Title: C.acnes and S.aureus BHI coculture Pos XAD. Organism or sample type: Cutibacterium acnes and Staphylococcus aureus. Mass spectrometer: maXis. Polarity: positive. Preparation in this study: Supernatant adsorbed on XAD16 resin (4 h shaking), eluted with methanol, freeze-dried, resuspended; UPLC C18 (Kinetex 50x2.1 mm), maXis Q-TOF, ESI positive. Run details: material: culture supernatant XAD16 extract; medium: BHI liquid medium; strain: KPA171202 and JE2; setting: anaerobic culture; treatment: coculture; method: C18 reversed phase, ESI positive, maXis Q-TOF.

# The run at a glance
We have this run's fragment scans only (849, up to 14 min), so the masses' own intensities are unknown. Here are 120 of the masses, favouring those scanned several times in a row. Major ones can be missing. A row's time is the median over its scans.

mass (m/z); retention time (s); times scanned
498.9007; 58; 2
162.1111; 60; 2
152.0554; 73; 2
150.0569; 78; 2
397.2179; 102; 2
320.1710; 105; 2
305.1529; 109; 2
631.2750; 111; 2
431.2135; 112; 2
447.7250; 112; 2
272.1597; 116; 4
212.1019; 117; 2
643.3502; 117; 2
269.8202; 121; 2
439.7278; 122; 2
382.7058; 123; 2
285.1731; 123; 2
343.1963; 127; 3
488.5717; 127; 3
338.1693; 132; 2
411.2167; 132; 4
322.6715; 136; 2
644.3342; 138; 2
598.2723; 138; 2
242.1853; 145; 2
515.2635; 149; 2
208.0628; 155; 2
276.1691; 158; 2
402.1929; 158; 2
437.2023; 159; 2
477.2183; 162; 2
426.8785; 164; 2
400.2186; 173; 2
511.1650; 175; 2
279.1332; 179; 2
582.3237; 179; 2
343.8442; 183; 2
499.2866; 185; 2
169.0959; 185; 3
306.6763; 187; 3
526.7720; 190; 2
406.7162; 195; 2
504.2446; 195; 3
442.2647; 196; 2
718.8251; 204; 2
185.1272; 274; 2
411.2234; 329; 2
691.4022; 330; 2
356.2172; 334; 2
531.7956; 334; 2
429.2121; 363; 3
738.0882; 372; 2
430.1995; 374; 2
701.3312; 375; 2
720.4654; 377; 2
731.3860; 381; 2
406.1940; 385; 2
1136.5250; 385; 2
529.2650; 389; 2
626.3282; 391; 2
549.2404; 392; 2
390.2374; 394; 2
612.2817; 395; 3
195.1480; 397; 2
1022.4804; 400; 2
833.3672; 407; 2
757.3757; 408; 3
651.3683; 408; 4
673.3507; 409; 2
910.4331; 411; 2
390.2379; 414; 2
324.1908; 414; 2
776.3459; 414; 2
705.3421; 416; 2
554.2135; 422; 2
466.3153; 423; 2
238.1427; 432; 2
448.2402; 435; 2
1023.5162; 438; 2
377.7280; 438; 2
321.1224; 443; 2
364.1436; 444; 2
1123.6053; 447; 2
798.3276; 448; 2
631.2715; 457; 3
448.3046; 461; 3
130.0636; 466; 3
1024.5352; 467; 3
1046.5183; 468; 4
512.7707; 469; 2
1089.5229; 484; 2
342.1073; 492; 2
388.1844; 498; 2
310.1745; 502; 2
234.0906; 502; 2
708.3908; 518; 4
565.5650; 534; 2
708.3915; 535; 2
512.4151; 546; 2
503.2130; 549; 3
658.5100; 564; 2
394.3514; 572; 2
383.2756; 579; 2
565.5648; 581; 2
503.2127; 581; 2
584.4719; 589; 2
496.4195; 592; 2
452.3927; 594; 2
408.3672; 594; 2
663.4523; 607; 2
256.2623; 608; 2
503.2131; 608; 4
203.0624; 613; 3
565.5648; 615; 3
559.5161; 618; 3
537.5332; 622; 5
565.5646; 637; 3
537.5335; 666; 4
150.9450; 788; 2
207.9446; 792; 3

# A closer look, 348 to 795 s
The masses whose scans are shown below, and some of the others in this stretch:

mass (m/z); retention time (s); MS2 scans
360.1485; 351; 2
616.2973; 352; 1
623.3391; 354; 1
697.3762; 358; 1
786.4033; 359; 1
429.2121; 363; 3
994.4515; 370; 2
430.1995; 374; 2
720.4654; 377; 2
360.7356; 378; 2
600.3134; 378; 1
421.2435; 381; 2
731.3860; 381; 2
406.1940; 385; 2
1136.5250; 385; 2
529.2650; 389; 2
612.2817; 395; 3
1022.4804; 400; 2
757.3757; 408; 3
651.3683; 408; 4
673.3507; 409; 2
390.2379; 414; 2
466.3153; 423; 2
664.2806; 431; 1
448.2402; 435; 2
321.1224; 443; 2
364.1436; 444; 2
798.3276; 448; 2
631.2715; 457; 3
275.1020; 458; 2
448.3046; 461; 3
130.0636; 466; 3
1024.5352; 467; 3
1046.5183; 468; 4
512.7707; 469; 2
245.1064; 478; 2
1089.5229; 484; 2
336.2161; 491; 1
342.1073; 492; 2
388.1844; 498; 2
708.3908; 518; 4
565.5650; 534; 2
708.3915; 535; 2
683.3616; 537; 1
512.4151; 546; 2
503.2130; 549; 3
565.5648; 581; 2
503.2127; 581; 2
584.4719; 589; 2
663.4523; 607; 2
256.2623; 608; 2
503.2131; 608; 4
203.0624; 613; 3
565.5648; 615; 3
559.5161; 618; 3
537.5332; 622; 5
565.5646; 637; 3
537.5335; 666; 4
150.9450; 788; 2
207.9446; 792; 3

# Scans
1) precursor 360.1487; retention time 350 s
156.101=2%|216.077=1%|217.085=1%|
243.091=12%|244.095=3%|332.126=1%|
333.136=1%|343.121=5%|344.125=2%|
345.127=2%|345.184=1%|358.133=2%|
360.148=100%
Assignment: Mass differences fit NH3 to 343.121, HCN to 333.136. Ranked ion formulas (unconfirmed): C15H27N3O3PS+ 0.43; C20H23N3NaS+ 0.10. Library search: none.

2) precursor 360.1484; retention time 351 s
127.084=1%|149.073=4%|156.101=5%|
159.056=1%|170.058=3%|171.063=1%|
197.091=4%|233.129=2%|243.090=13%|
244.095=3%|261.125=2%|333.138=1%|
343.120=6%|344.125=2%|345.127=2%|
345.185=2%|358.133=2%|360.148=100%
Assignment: Ion formula C25H18N3+; adduct and structure open. A better scan would help confirm this.

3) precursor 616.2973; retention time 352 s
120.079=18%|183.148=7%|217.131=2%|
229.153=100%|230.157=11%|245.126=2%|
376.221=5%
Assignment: C30H42N5O9+; most likely C30H41N5O9 as [M+H]+. No structure assigned. Confidence 0.82.
Ranked candidates for C30H41N5O9 [M+H]+: CCC(C)C(NC(=O)C1CCCN1C(=O)C(Cc1ccccc1)NC(=O)C(CCC(=O)O)NC(=O)C1CCC(=O)N1)C(=O)O (in silico): 7% | CC(C)CC(NC(=O)C1CCCN1C(=O)C(Cc1ccccc1)NC(=O)C(CCC(=O)O)NC(=O)C1CCC(=O)N1)C(=O)O (in silico): 4% | something else: 89%

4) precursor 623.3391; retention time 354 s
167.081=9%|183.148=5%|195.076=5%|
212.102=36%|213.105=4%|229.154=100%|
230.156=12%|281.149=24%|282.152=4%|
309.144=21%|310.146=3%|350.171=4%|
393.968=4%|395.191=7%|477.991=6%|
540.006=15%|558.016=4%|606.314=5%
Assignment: Best ion formula, uncertain: C29H47N6O9+. Confidence 0.65.

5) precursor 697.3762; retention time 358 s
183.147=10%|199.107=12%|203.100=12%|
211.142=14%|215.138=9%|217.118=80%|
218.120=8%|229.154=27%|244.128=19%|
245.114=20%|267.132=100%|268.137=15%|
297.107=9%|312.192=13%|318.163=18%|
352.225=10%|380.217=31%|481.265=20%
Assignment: Formula only (level 4): C39H46F2N8O2, [M+H]+.

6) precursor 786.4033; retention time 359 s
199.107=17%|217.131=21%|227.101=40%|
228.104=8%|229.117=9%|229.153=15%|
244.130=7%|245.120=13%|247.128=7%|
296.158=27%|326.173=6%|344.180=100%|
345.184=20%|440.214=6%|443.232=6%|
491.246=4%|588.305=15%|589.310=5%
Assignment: C38H56N7O11+; most likely C38H55N7O11 as [M+H]+. No structure assigned. Confidence 0.81.

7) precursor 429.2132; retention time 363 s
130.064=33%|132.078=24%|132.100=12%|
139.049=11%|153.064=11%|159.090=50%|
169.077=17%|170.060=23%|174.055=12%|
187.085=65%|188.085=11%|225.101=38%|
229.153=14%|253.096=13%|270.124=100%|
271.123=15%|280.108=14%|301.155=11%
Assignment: C22H29N4O5+; most likely C22H28N4O5 as [M+H]+. No structure assigned. Confidence 0.79.
Ranked candidates for C22H28N4O5 [M+H]+: CC(C)CC(NC(=O)C(Cc1c[nH]c2ccccc12)NC(=O)C1CCC(=O)N1)C(=O)O (in silico): 8% | CCC(C)C(NC(=O)C(Cc1c[nH]c2ccccc12)NC(=O)C1CCC(=O)N1)C(=O)O (in silico): 4% | something else: 88%

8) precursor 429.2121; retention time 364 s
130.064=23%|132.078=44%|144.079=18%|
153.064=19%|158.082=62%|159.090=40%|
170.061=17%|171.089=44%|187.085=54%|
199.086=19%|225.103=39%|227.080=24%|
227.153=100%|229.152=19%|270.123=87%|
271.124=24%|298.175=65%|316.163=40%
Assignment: Reads as calcium adduct ion (CaC18H35N3O6+). Confidence 0.55.

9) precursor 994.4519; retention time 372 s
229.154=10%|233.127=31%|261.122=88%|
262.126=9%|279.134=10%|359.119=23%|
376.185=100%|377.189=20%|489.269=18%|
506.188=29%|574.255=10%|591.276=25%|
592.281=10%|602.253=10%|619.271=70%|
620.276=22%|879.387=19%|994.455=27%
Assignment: Best ion formula, uncertain: C47H64N9O15+. Confidence 0.61.

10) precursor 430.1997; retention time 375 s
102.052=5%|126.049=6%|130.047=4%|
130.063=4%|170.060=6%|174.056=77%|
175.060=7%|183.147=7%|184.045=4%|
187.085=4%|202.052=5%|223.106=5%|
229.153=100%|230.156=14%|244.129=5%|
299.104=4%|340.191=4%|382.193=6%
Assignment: C19H32N3O6S+; most likely C19H31N3O6S as [M+H]+. No structure assigned. Confidence 0.87.

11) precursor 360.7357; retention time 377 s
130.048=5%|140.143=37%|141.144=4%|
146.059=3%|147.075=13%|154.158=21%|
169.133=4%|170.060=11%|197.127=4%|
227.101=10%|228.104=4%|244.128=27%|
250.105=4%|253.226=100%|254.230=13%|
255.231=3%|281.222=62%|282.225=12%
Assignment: By mass alone: 154.158 C10H20N+, 147.075 C5H11N2O3+, 140.143 C9H18N+. Formula: undetermined. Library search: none.

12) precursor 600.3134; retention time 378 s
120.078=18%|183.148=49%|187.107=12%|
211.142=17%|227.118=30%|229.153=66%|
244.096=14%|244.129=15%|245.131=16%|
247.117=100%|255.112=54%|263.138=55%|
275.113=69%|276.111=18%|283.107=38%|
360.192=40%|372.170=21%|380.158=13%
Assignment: Best ion formula, uncertain: C29H42N7O7+. Confidence 0.51.

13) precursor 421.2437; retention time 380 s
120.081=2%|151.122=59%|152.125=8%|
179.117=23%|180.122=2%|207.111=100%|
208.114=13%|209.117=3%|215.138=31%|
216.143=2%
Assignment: C21H33N4O5+; most likely C21H32N4O5 as [M+H]+. No structure assigned. Confidence 0.83. Class: Carboxylic acids and derivatives.

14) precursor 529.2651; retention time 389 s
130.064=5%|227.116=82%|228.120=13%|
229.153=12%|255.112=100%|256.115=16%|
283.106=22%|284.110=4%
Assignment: Best ion formula, uncertain: C27H37N4O7+. Another ion of the same compound would help confirm this. Confidence 0.86.

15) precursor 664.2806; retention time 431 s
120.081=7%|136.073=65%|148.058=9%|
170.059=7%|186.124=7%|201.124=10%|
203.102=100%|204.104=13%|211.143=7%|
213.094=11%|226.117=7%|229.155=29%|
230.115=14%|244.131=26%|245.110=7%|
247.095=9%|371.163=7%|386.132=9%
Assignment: By mass alone: 120.081 C8H10N+. Formula: undetermined. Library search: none.

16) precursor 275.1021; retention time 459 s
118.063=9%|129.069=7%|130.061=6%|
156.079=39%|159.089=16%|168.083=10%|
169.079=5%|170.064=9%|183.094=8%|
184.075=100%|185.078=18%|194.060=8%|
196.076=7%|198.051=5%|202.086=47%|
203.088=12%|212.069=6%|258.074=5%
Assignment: Ion C14H15N2O4+; neutral C14H14N2O4, RDBE 9; structure open.

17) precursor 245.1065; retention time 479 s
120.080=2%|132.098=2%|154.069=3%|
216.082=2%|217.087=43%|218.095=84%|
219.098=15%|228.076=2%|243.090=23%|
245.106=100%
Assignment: C17H13N2+; most likely C17H12N2 as [M+H]+. No structure assigned. Confidence 0.98.

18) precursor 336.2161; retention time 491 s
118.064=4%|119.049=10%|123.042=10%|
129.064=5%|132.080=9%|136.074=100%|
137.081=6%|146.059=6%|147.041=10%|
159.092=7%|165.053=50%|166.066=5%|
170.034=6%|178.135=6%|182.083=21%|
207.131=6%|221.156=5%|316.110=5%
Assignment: Ion formula C19H30NO4+; adduct and structure open. Confidence 1.00. Class: Carboxylic acids and derivatives.

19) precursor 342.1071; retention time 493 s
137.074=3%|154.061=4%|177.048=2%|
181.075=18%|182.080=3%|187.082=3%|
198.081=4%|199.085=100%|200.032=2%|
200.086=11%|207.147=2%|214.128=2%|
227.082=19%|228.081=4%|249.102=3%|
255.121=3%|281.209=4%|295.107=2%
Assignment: C17H16N3O5+; most likely C17H15N3O5 as [M+H]+. No structure assigned. Confidence 0.95.
Ranked candidates for C17H15N3O5 [M+H]+: Cc1nc(C(=O)NC(CC(=O)O)C(=O)O)cc2c1[nH]c1ccccc12 (in silico): 22% | something else: 78%

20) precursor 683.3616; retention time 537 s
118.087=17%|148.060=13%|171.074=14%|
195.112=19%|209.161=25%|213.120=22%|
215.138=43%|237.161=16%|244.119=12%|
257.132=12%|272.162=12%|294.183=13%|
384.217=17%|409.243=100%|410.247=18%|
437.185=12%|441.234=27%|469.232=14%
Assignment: Best formula C38H44F2N8O2 as [M+H]+; not identified further.

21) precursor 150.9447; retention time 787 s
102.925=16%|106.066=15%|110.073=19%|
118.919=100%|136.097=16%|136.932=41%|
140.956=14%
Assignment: Best ion formula, uncertain: C2H3N2S3+. Much of the strong signal is not assigned to this ion.

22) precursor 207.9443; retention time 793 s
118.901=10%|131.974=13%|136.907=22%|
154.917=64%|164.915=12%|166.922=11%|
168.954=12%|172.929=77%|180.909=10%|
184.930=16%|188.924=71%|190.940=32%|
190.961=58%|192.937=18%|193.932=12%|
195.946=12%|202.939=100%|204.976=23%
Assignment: Likely inorganic or metal-containing ion. Confidence 0.80.

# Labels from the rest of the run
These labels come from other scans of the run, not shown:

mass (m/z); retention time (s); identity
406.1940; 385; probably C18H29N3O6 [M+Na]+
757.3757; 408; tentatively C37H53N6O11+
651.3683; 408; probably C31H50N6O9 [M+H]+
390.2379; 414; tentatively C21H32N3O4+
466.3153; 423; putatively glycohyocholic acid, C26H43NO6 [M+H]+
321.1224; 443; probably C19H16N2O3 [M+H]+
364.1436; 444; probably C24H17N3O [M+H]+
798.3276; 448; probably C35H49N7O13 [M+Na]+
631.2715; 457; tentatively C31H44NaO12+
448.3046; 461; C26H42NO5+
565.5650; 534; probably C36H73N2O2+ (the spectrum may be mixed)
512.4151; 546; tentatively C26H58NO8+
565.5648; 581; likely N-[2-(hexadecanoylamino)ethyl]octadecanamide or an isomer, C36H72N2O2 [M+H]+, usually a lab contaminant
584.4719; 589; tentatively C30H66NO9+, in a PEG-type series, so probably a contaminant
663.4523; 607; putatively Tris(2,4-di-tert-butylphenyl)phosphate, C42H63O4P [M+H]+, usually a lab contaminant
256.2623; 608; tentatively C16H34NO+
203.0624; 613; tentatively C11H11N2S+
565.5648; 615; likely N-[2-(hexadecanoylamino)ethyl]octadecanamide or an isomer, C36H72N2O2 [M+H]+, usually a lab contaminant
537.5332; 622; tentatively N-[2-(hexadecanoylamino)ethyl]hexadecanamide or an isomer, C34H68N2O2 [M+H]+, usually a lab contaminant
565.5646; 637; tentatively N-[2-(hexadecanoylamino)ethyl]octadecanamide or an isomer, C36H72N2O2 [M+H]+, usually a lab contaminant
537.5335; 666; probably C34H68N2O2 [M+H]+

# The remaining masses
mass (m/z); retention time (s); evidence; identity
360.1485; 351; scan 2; probably C25H18N3+
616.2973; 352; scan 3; probably C30H41N5O9 [M+H]+
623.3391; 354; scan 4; tentatively C29H47N6O9+
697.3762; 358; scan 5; probably C39H46F2N8O2 [M+H]+
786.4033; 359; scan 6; probably C38H55N7O11 [M+H]+
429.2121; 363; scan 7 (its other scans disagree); probably C22H28N4O5 [M+H]+
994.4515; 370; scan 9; tentatively C47H64N9O15+
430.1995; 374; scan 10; probably C19H31N3O6S [M+H]+
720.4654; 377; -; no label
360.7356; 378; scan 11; no label
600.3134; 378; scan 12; tentatively C29H42N7O7+
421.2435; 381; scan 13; probably C21H32N4O5 [M+H]+
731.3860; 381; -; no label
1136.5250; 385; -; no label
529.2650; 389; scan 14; tentatively C27H37N4O7+
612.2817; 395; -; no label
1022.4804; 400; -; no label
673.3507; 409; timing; probably [M+Na]+ of the molecule that gives 651.3683 (C31H50N6O9)
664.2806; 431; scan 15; no label
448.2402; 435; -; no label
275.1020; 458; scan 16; C14H15N2O4+
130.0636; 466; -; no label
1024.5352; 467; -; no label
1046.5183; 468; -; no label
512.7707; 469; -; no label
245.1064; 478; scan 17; probably C17H12N2 [M+H]+
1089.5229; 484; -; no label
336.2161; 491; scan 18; C19H30NO4+
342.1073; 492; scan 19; probably C17H15N3O5 [M+H]+
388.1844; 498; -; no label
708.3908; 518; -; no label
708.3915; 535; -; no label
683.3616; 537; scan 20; probably C38H44F2N8O2 [M+H]+
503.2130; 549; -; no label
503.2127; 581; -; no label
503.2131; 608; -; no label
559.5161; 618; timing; probably [M+Na]+ of the molecule that gives 537.5332 (tentatively N-[2-(hexadecanoylamino)ethyl]hexadecanamide or an isomer), usually a lab contaminant
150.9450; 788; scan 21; tentatively C2H3N2S3+ (the spectrum may be mixed)
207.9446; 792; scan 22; probably an inorganic or metal-containing ion

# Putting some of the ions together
- At 408 s, 2 masses probably come from one molecule, C31H50N6O9: 651.3683 [M+H]+ and 673.3507 [M+Na]+.
- At 622 s, 2 masses probably come from one molecule, tentatively N-[2-(hexadecanoylamino)ethyl]hexadecanamide or an isomer (C34H68N2O2), usually a lab contaminant: 537.5332 [M+H]+ and 559.5161 [M+Na]+.